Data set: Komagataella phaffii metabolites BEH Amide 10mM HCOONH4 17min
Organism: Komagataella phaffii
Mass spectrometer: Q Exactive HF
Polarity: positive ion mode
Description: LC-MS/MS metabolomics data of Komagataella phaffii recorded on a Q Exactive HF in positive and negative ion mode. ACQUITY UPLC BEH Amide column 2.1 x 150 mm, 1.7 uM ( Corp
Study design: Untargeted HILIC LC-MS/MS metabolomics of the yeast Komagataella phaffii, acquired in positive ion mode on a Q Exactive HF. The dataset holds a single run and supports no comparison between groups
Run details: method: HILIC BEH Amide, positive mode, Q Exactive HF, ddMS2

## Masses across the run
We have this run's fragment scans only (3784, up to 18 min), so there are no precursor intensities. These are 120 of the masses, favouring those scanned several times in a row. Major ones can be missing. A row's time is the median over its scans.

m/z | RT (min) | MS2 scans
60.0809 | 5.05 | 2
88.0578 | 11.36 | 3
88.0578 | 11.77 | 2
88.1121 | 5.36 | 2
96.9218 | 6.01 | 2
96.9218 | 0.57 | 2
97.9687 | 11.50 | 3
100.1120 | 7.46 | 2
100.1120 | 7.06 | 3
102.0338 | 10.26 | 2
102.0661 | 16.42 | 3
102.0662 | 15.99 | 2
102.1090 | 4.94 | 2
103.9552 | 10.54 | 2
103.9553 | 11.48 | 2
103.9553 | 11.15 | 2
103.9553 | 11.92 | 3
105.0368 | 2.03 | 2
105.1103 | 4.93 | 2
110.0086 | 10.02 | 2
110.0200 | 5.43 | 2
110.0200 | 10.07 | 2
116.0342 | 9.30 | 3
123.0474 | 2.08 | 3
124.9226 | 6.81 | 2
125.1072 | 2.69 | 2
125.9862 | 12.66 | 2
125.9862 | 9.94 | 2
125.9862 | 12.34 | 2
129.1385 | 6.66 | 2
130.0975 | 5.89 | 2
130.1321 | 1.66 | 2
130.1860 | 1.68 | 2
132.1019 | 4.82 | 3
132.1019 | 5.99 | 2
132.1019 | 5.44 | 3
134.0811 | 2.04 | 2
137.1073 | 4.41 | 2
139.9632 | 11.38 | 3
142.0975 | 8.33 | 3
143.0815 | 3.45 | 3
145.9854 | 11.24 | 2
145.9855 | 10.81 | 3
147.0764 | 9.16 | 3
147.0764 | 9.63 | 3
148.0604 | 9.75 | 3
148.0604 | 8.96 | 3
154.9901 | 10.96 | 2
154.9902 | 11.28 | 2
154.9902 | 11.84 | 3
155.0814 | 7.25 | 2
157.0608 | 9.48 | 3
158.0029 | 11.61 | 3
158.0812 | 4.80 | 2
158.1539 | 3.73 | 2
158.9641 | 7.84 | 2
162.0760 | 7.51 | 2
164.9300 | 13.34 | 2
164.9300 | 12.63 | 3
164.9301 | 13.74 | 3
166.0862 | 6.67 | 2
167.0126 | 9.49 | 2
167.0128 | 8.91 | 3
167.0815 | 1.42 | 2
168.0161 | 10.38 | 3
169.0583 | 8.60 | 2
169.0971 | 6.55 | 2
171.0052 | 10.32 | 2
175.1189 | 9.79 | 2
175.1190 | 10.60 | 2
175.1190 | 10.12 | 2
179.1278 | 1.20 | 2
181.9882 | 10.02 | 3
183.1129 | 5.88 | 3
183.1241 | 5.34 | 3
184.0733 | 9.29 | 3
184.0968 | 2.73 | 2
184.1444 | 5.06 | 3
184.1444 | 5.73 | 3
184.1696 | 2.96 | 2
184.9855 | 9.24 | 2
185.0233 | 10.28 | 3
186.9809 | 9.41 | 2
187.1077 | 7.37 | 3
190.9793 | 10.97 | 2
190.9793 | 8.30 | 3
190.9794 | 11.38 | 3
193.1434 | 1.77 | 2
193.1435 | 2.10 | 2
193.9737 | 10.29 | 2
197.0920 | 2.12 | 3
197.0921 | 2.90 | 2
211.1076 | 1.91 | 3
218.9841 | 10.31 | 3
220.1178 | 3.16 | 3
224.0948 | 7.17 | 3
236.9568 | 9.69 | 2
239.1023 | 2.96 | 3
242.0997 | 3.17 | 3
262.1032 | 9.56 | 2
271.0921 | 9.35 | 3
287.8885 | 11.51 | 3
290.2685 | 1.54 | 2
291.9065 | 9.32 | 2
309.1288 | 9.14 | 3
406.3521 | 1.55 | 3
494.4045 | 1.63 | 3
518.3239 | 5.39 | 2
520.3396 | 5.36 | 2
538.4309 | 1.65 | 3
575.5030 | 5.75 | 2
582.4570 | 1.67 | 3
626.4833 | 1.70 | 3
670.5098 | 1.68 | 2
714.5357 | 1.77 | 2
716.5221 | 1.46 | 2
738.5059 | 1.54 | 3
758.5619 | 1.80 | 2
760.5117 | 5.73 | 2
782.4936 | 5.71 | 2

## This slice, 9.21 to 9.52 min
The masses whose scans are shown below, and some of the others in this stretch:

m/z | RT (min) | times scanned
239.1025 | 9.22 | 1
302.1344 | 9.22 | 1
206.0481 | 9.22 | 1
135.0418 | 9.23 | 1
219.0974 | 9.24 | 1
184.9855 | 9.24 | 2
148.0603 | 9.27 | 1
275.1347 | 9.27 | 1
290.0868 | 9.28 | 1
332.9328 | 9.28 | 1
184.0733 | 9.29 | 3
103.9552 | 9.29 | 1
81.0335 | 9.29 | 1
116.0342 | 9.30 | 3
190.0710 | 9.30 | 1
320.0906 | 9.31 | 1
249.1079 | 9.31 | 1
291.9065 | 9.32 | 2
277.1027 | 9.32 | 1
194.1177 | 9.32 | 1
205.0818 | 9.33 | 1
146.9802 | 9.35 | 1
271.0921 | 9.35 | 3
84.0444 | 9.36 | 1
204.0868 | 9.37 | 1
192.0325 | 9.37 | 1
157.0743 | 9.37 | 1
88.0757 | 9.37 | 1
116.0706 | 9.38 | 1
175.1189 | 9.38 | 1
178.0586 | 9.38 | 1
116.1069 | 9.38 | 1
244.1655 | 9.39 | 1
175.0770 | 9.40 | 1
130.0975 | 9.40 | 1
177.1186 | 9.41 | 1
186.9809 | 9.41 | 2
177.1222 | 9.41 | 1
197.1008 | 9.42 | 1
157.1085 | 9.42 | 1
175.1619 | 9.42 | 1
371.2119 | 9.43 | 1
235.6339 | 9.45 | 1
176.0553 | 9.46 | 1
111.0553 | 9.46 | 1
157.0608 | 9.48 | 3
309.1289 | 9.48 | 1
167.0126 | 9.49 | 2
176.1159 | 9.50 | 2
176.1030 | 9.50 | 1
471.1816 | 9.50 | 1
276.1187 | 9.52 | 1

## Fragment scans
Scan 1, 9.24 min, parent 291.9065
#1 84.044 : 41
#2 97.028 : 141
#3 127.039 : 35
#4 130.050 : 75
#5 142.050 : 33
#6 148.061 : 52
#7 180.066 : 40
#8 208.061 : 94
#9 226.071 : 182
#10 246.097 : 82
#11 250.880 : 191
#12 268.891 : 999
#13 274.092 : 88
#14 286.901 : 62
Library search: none. No confident formula.

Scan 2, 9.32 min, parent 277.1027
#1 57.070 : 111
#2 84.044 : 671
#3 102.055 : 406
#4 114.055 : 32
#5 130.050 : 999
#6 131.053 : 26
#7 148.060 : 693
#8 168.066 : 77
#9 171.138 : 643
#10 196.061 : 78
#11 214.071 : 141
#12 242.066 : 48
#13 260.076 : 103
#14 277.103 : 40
Likely .gamma.-Glutamyl-L-glutamic Acid, NC(CCC(=O)NC(CCC(=O)O)C(=O)O)C(=O)O (C10H16N2O7, [M+H]+).
Peak assignments:
- 57.070 C4H9+
- 84.044 C4H6NO+ (loss of C6H11NO6)
- 102.055 C4H8NO2+ (*CCC(N)C(=O)O)
- 130.050 C5H8NO3+ (*C(=O)CCC(N)C(=O)O)
- 148.060 C5H10NO4+ (*NC(CCC(=O)O)C(=O)O)
- 168.066 C8H10NO3+ (loss of C2H7NO4)
- 196.061 C9H10NO4+
- 214.071 C9H12NO5+ (loss of CH5NO2)
- 242.066 C10H12NO6+ (loss of H2O + NH3)
- 260.076 C10H14NO7+ (loss of NH3)
- 277.103 precursor
Chance of each structure for C10H16N2O7 [M+H]+:
- .gamma.-Glutamyl-L-glutamic Acid, NC(CCC(=O)NC(CCC(=O)O)C(=O)O)C(=O)O: 80%
- Glu-glu, NC(CCC(=O)O)C(=O)NC(CCC(=O)O)C(=O)O: 5%
- other: 15%

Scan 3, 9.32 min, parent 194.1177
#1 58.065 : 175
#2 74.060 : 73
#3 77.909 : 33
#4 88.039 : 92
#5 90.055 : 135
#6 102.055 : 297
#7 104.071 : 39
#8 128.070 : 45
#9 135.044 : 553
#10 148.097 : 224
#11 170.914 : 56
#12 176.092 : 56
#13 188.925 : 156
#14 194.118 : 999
C11H16NO2+; most likely C11H15NO2 as [M+H]+. No structure assigned.
Peak assignments:
- 58.065 C3H8N+ (loss of C8H8O2)
- 74.060 C3H8NO+ (loss of C8H8O)
- 88.039 C3H6NO2+ (loss of C8H10)
- 90.055 C3H8NO2+ (loss of C8H8)
- 102.055 C4H8NO2+ (loss of C7H8)
- 104.071 C4H10NO2+ (loss of C7H6)
- 128.070 C6H10NO2+ (loss of C5H6)
- 135.044 C8H7O2+ (loss of C3H9N)
- 194.118 precursor
Chance of each structure for C11H15NO2 [M+H]+:
- 1,3-Benzodioxolylbutanamine, CCC(N)Cc1ccc2c(c1)OCO2: 10%
- CNC(C)Cc1cccc(C(=O)O)c1 (in silico): 3%
- other: 87%

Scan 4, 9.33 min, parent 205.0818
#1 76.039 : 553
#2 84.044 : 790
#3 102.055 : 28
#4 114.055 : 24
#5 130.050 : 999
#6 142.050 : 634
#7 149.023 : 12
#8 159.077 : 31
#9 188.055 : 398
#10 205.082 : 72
Putatively Glutamylglycine (C7H12N2O5, [M+H]+): NC(CCC(=O)NCC(=O)O)C(=O)O.
Peak assignments:
- 76.039 C2H6NO2+ (loss of C5H7NO3)
- 84.044 C4H6NO+ (loss of C3H7NO4)
- 102.055 C4H8NO2+ (*CCC(N)C(=O)O)
- 114.055 C5H8NO2+ (loss of C2H5NO3)
- 130.050 C5H8NO3+ (loss of C2H5NO2)
- 142.050 C6H8NO3+ (loss of CH5NO2)
- 159.077 C6H11N2O3+ (loss of CH2O2)
- 188.055 C7H10NO5+ (loss of NH3)
- 205.082 precursor

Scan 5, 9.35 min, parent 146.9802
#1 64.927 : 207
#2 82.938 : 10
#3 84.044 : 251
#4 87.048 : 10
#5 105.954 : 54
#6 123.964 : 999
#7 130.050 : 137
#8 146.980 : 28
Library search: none. No confident formula.

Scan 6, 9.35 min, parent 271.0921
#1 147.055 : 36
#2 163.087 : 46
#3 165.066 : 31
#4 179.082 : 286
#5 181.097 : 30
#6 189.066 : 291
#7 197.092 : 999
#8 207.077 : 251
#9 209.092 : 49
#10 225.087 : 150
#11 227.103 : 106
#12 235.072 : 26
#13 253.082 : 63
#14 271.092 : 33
C11H15N2O6+; most likely C11H14N2O6 as [M+H]+. No structure assigned.
Peak assignments:
- 163.087 C9H11N2O+ (loss of C2H4O5)
- 179.082 C9H11N2O2+ (loss of C2H4O4)
- 189.066 C10H9N2O2+
- 197.092 C9H13N2O3+ (loss of C2H2O3)
- 207.077 C10H11N2O3+ (loss of CH2O2 + H2O)
- 209.092 C10H13N2O3+ (loss of CH2O3)
- 225.087 C10H13N2O4+ (loss of CH2O2)
- 227.103 C10H15N2O4+ (loss of CO2)
- 253.082 C11H13N2O5+ (loss of H2O)
- 271.092 precursor

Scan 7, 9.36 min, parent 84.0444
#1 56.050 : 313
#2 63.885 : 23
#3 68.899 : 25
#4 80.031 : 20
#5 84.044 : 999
The ion is C4H6NO+. May be an in-source fragment.
Peak assignments:
- 56.050 C3H6N+ (loss of CO)
- 84.044 precursor

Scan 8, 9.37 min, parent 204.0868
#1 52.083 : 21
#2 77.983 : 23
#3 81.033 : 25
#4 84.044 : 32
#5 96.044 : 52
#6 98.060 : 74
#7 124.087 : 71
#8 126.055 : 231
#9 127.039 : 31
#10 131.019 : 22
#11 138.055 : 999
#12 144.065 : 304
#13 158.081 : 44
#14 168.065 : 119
N-acetylglucosamine, C8H15NO6, [M+H-H2O]+, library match (level 2). SMILES CC(=O)NC1C(O)OC(CO)C(O)C1O The isomer N-Acetyl-D-Mannosamine (CC(=O)NC(C=O)C(O)C(O)C(O)CO) fits about as well.
Peak assignments:
- 81.033 C5H5O+ (loss of C3H9NO4)
- 84.044 C4H6NO+ (loss of C4H8O4)
- 96.044 C5H6NO+ (loss of C3H8O4)
- 98.060 C5H8NO+ (loss of C3H6O4)
- 126.055 C6H8NO2+ (loss of C2H6O3)
- 127.039 C6H7O3+ (loss of C2H7NO2)
- 138.055 C7H8NO2+
- 144.065 C6H10NO3+ (loss of C2H4O2)
- 168.065 C8H10NO3+ (loss of 2 H2O)

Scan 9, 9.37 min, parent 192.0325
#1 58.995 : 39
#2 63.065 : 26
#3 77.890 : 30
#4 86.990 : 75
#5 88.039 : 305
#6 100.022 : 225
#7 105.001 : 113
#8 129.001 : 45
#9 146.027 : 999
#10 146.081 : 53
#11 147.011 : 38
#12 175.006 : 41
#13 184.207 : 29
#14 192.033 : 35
Tentatively 2-methyl-1,3-thiazolidine-2,4-dicarboxylic acid, CC1(C(=O)O)NC(C(=O)O)CS1 (C6H9NO4S, [M+H]+).
Peak assignments:
- 86.990 C3H3OS+ (loss of C3H7NO3)
- 88.039 C3H6NO2+ (loss of C3H4O2S)
- 100.022 C4H6NS+ (loss of C2H4O4)
- 105.001 C3H5O2S+ (loss of C3H5NO2)
- 129.001 C5H5O2S+ (loss of CH5NO2)
- 146.027 C5H8NO2S+ (loss of CH2O2)
- 175.006 C6H7O4S+ (loss of NH3)
- 192.033 precursor
Chance of each structure for C6H9NO4S [M+H]+:
- 2-methyl-1,3-thiazolidine-2,4-dicarboxylic acid, CC1(C(=O)O)NC(C(=O)O)CS1: 50%
- 2-(carboxymethyl)-1,3-thiazolidine-4-carboxylic acid, O=C(O)CC1NC(C(=O)O)CS1: 8%
- 2-methyl-1,3-thiazolidine-2,5-dicarboxylic acid, CC1(C(=O)O)NCC(C(=O)O)S1: 5%
- thiomorpholine-3,5-dicarboxylic acid, O=C(O)C1CSCC(C(=O)O)N1: 4%
- other: 33%

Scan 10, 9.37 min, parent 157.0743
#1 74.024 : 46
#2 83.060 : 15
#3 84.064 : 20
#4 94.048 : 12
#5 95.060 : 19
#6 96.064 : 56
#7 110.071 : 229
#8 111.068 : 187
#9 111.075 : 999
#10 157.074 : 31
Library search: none. No confident formula. Precursor loses CH2O2 to 111.068.

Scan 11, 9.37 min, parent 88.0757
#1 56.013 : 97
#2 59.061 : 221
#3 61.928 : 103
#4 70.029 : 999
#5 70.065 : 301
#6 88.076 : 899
C4H10NO+; most likely C4H9NO as [M+H]+. No structure assigned.

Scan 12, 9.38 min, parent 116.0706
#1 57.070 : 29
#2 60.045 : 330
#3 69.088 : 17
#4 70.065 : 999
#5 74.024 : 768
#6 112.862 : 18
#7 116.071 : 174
The ion is C5H10NO2+. May be an in-source fragment.
Peak assignments:
- 60.045 C2H6NO+ (loss of C3H4O)
- 70.065 C4H8N+ (loss of CH2O2)
- 74.024 C2H4NO2+ (loss of C3H6)
- 116.071 precursor

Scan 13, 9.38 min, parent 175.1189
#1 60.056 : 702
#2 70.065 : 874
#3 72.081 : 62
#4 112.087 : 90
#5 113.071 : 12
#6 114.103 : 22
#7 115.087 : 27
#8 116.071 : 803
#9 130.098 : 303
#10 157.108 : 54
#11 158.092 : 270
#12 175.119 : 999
[M+H]+, C6H14N4O2, N=C(N)NCCCC(N)C(=O)O, Arginine [level 2].
Peak assignments:
- 70.065 C4H8N+ (loss of C2H7N3O2)
- 72.081 C4H10N+ (loss of C2H5N3O2)
- 112.087 C5H10N3+ (loss of CH5NO2)
- 113.071 C5H9N2O+ (loss of CH6N2O)
- 114.103 C5H12N3+ (loss of CH3NO2)
- 115.087 C5H11N2O+ (loss of CH4N2O)
- 116.071 C5H10NO2+ (*CCCC(N)C(=O)O)
- 130.098 C5H12N3O+ (loss of CH3NO)
- 157.108 C6H13N4O+ (loss of H2O)
- 158.092 C6H12N3O2+ (loss of NH3)
- 175.119 precursor

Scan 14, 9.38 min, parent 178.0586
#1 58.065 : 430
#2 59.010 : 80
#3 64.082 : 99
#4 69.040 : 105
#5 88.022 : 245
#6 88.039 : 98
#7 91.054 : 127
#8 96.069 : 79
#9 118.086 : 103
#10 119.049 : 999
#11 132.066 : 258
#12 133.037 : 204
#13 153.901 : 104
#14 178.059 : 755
The ion is C6H9N3NaO2+.

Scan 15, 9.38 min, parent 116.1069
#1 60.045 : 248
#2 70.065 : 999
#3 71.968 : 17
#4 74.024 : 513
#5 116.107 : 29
The ion is C6H14NO+.
Peak assignments:
- 60.045 C2H6NO+ (loss of C4H8)
- 70.065 C4H8N+ (loss of C2H6O)
- 116.107 precursor

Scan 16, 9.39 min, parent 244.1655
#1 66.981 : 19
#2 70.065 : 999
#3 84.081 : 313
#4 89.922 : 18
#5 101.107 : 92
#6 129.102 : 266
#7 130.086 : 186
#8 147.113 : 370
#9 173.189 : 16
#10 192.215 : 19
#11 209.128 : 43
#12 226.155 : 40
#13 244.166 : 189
C11H22N3O3+; most likely C11H21N3O3 as [M+H]+. No structure assigned. Class: Carboxylic acids and derivatives.
Peak assignments:
- 70.065 C4H8N+ (loss of C7H14N2O3)
- 84.081 C5H10N+ (loss of C6H12N2O3)
- 101.107 C5H13N2+ (loss of C6H9NO3)
- 129.102 C6H13N2O+ (loss of C5H9NO2)
- 130.086 C6H12NO2+ (loss of C5H10N2O)
- 147.113 C6H15N2O2+ (loss of C5H7NO)
- 209.128 C11H17N2O2+ (loss of H2O + NH3)
- 244.166 precursor
Chance of each structure for C11H21N3O3 [M+H]+:
- Lysylproline, NCCCCC(N)C(=O)N1CCCC1C(=O)O: 16%
- prolyllysine, NCCCCC(NC(=O)C1CCCN1)C(=O)O: 14%
- other: 70%

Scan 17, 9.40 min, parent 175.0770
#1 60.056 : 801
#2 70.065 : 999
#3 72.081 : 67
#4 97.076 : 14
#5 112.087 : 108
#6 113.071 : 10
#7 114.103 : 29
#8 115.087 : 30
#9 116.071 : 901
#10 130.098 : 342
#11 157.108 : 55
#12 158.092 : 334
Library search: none. No confident formula. Small ions: 130.098 C5H12N3O+, 112.087 C5H10N3+.

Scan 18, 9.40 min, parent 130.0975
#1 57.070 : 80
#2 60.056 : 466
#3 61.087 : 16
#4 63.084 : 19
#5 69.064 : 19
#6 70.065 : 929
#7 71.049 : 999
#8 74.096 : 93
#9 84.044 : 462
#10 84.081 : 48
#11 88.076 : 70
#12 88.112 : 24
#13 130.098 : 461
The ion is C5H12N3O+. May be an in-source fragment.
Peak assignments:
- 57.070 C4H9+ (loss of CH3N3O)
- 70.065 C4H8N+ (loss of CH4N2O)
- 71.049 C4H7O+ (loss of CH5N3)
- 74.096 C4H12N+ (loss of CN2O)
- 84.044 C4H6NO+ (loss of CH6N2)
- 88.076 C4H10NO+ (loss of CH2N2)
- 130.098 precursor

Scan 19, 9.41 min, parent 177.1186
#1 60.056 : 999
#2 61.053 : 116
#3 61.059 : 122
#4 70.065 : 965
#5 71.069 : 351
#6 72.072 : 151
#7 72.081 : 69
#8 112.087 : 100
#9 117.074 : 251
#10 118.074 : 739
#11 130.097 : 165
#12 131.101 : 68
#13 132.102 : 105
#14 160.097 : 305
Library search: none. No confident formula. Small ions: 72.081 C4H10N+, 70.065 C4H8N+.

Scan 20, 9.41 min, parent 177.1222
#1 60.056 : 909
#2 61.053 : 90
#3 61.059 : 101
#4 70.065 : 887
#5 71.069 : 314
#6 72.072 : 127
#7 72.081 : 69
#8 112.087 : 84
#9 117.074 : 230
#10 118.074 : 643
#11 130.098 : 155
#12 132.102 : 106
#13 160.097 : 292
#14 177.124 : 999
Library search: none. No confident formula. Precursor loses CH3NO to 132.102. Small ions: 160.097 C7H14NO3+, 132.102 C6H14NO2+, 130.098 C5H12N3O+, 112.087 C5H10N3+, 72.081 C4H10N+, 70.065 C4H8N+.

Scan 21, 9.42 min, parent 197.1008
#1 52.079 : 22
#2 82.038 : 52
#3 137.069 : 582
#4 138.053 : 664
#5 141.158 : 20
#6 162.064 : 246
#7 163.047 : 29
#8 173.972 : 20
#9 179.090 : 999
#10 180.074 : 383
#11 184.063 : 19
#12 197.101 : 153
Comes out with scan 13, and the two masses fit one molecule, C6H14N4O2, as [M+H]+ there and [M+Na]+ here. [M+Na]+, C6H14N4O2, N=C(N)NCCCC(N)C(=O)O, Arginine [level 2].
Peak assignments:
- 137.069 C5H10N2NaO+ (loss of CH4N2O)
- 138.053 C5H9NNaO2+ (loss of CH5N3)
- 179.090 C6H12N4NaO+ (loss of H2O)
- 180.074 C6H11N3NaO2+ (loss of NH3)
- 197.101 precursor

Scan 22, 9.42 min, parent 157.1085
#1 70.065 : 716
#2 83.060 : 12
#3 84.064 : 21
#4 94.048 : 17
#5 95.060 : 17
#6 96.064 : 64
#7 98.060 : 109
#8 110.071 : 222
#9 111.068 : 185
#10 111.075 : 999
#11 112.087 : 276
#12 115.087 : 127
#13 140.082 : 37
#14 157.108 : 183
Comes out with scan 13, and together they fit one molecule, C6H14N4O2, as [M+H]+ there and [M+H-H2O]+ here. So this ion is probably C6H13N4O+.
Peak assignments:
- 70.065 C4H8N+ (loss of C2H5N3O)
- 98.060 C5H8NO+ (loss of CH5N3)
- 110.071 C5H8N3+ (loss of CH5NO)
- 112.087 C5H10N3+ (loss of CH3NO)
- 115.087 C5H11N2O+ (loss of CH2N2)
- 157.108 precursor

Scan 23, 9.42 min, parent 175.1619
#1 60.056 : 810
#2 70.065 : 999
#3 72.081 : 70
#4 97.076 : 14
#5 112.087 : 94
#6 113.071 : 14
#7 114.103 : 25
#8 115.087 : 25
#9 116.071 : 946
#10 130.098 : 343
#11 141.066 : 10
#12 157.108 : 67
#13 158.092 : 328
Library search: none. No confident formula.

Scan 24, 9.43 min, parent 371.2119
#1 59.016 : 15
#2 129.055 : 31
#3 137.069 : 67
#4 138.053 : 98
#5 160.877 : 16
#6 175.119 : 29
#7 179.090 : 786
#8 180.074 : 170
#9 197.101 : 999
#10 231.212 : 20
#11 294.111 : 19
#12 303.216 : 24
Elutes with scan 13, and together they fit one molecule, C6H14N4O2, as [M+H]+ there and [2M+Na]+ here. The ion is then C12H28N8NaO4+.
Peak assignments:
- 137.069 C5H10N2NaO+
- 179.090 C6H12N4NaO+ (loss of C6H16N4O3)
- 180.074 C6H11N3NaO2+ (loss of C6H17N5O2)
- 197.101 C6H14N4NaO2+ (loss of C6H14N4O2)

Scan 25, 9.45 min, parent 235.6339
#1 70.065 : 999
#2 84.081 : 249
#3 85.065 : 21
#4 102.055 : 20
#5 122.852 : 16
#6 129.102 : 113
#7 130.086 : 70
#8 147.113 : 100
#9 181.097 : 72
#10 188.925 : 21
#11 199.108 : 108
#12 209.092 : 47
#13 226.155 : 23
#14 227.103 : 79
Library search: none. No confident formula.

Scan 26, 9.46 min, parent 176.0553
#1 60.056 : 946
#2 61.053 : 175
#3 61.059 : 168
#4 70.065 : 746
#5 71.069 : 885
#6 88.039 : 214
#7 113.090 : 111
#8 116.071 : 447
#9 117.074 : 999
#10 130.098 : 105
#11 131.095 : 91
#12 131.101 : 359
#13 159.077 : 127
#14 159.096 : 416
Best ion formula, uncertain: C6H10NO5+.

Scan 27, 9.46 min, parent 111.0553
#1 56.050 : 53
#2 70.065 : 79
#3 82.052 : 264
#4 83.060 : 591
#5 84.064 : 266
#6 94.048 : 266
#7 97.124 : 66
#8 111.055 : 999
Best ion formula, uncertain: C5H7N2O+. This spectrum alone may not be enough to confirm it.
Peak assignments:
- 56.050 C3H6N+ (loss of C2HNO)
- 83.060 C4H7N2+ (loss of CO)
- 111.055 precursor
Chance of each structure for C5H6N2O [M+H]+:
- Imidazole-4-acetaldehyde, O=CCc1c[nH]cn1: 48%
- other: 52%

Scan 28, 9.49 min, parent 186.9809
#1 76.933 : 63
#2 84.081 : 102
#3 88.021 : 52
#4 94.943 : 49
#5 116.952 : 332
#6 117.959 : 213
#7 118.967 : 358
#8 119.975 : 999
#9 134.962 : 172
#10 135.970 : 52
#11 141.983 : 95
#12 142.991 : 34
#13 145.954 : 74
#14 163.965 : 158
Likely inorganic or metal-containing ion.

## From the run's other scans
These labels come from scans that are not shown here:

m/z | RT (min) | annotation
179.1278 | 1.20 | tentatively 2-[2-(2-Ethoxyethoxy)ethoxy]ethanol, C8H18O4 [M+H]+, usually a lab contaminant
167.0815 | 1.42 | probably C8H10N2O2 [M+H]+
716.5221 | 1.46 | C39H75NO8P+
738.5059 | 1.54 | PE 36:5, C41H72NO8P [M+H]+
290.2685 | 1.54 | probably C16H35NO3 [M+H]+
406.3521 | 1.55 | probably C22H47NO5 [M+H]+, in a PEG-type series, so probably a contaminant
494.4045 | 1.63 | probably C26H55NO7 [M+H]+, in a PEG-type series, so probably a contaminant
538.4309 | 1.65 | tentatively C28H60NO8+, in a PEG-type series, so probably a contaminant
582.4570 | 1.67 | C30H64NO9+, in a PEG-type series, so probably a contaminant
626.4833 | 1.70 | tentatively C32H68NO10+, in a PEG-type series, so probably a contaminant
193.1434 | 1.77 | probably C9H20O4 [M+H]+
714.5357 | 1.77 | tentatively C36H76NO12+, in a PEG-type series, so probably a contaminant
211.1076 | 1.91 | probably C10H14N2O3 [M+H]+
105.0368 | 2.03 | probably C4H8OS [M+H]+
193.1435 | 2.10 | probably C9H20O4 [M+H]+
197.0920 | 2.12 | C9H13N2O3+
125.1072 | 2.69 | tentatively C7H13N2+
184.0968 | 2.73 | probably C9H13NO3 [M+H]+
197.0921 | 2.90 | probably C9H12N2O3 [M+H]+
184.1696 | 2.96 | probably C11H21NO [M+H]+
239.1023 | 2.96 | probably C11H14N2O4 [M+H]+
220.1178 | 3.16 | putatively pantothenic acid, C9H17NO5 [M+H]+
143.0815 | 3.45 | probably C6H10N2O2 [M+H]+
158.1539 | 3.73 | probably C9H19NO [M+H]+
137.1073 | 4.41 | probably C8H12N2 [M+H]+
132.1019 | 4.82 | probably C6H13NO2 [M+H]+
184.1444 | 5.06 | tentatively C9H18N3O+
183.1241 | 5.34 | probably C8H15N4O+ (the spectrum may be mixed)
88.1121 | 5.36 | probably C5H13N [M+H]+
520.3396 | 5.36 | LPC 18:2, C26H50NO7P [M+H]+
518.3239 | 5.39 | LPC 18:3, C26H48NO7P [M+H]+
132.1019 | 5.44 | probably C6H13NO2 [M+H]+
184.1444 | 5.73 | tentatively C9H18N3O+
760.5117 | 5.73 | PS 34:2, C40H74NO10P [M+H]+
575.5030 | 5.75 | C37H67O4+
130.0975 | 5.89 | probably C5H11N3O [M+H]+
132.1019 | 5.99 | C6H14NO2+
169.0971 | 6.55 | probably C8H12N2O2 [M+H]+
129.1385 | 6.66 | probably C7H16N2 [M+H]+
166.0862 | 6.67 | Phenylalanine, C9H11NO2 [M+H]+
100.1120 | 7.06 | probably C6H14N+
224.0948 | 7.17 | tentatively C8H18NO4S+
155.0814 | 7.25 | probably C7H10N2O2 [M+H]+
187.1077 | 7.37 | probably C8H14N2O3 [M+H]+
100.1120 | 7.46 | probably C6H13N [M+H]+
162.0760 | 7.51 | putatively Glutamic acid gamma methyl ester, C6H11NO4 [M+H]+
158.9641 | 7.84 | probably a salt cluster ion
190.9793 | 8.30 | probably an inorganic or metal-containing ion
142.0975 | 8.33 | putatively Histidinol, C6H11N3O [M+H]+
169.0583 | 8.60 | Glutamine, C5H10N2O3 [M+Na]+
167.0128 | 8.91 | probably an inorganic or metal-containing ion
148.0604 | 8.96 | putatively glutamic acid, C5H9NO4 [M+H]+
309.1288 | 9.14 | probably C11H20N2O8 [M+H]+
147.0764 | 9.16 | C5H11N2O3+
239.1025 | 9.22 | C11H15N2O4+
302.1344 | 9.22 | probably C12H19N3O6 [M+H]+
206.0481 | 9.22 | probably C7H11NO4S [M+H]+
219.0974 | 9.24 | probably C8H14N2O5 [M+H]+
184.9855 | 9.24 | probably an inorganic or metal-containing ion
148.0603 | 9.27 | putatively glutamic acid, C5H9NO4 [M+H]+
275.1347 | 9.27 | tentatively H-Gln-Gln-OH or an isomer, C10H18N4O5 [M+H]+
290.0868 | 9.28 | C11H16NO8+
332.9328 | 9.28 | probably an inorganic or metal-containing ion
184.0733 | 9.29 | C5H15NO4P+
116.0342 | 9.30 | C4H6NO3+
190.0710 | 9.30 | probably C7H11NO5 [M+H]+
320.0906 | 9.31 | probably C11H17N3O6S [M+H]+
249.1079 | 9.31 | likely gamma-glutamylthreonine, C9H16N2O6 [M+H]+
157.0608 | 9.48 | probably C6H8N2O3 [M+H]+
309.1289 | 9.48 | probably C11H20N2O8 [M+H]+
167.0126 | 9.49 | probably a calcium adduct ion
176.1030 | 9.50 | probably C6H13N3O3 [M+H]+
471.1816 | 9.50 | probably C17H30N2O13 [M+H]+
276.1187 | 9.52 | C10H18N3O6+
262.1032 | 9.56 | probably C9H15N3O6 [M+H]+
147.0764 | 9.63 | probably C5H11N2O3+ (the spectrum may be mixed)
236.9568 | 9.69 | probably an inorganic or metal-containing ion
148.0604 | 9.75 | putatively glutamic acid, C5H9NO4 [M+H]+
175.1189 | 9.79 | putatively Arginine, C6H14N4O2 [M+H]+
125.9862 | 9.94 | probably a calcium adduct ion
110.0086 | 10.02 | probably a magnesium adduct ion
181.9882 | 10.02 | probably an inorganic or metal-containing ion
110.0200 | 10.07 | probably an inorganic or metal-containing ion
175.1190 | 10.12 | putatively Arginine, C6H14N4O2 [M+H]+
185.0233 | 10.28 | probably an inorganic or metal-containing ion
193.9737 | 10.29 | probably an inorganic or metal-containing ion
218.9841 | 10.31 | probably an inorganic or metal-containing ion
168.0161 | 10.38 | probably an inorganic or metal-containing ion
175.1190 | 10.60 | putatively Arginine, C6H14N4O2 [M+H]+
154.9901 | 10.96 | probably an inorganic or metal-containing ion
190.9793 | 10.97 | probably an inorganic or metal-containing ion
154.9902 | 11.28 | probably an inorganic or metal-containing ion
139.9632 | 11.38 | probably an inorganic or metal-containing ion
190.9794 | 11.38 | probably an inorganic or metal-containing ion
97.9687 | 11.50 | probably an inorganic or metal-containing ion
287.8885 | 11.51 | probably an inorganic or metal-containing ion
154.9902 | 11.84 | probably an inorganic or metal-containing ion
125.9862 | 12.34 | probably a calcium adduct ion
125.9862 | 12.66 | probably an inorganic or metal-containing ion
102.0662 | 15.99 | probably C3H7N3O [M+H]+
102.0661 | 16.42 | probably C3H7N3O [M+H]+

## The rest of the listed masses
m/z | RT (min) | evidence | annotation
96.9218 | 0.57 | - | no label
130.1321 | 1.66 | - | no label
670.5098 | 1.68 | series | likely a PEG-type polymer or detergent, one of a series 44.026 Da apart in neutral mass
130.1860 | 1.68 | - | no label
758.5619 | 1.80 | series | likely a PEG-type polymer or detergent, one of a series 44.026 Da apart in neutral mass
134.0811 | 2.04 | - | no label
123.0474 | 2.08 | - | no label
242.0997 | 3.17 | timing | probably [M+Na]+ of the molecule that gives 220.1178 (putatively pantothenic acid)
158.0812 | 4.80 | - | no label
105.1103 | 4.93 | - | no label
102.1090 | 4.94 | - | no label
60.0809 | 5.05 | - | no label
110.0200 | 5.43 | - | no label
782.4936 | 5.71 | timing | probably [M+Na]+ of the molecule that gives 760.5117 (PS 34:2)
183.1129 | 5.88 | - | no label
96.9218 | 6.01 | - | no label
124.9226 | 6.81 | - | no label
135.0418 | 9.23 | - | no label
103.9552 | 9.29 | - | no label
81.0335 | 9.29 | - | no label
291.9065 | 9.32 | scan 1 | no label
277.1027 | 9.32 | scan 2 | likely .gamma.-Glutamyl-L-glutamic Acid, C10H16N2O7 [M+H]+
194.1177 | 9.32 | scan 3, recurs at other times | probably C11H15NO2 [M+H]+ (perhaps background, or a peak's tail)
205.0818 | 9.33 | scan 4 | putatively Glutamylglycine, C7H12N2O5 [M+H]+
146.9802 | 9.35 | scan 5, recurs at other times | no label (perhaps background, or a peak's tail)
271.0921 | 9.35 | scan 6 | probably C11H14N2O6 [M+H]+
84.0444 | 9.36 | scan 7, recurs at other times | C4H6NO+ (perhaps background, or a peak's tail)
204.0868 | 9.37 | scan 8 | putatively N-acetylglucosamine or an isomer, C8H15NO6 [M+H-H2O]+
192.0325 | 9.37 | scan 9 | tentatively 2-methyl-1,3-thiazolidine-2,4-dicarboxylic acid, C6H9NO4S [M+H]+
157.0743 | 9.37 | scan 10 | no label
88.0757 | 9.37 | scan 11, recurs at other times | probably C4H9NO [M+H]+ (perhaps background, or a peak's tail)
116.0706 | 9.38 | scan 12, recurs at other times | C5H10NO2+ (perhaps background, or a peak's tail)
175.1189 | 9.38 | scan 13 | putatively Arginine, C6H14N4O2 [M+H]+
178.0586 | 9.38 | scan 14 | probably C6H9N3NaO2+
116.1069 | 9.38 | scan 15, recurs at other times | C6H14NO+ (perhaps background, or a peak's tail)
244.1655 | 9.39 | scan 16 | probably C11H21N3O3 [M+H]+
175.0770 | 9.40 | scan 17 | no label
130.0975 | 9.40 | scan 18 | C5H12N3O+
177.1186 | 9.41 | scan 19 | no label
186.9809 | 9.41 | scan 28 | probably an inorganic or metal-containing ion
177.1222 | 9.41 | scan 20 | no label
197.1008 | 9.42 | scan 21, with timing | probably [M+Na]+ of the molecule that gives 175.1189 (putatively Arginine)
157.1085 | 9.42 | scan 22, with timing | probably [M+H-H2O]+ of the molecule that gives 175.1189 (putatively Arginine)
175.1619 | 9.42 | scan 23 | no label
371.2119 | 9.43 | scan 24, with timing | probably [2M+Na]+ of the molecule that gives 175.1189 (putatively Arginine)
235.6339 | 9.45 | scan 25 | no label
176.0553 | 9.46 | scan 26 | tentatively C6H10NO5+
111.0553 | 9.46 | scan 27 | tentatively C5H7N2O+
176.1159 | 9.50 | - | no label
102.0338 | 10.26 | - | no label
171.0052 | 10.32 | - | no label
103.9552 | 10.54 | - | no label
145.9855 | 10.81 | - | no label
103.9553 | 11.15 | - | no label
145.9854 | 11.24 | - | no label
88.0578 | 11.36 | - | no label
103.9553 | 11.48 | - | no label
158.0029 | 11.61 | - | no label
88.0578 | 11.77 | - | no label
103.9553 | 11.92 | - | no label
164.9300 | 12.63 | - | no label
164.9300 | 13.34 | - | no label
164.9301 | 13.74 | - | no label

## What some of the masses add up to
- At 3.16 min, 2 masses probably come from one molecule, putatively pantothenic acid (C9H17NO5): 220.1178 [M+H]+ and 242.0997 [M+Na]+.
- At 5.73 min, 2 masses probably come from one molecule, PS 34:2 (C40H74NO10P): 760.5117 [M+H]+ and 782.4936 [M+Na]+.
- At 9.38 min, 4 masses probably come from one molecule, putatively Arginine (C6H14N4O2): 175.1189 [M+H]+, 197.1008 [M+Na]+, 157.1085 [M+H-H2O]+ and 371.2119 [2M+Na]+.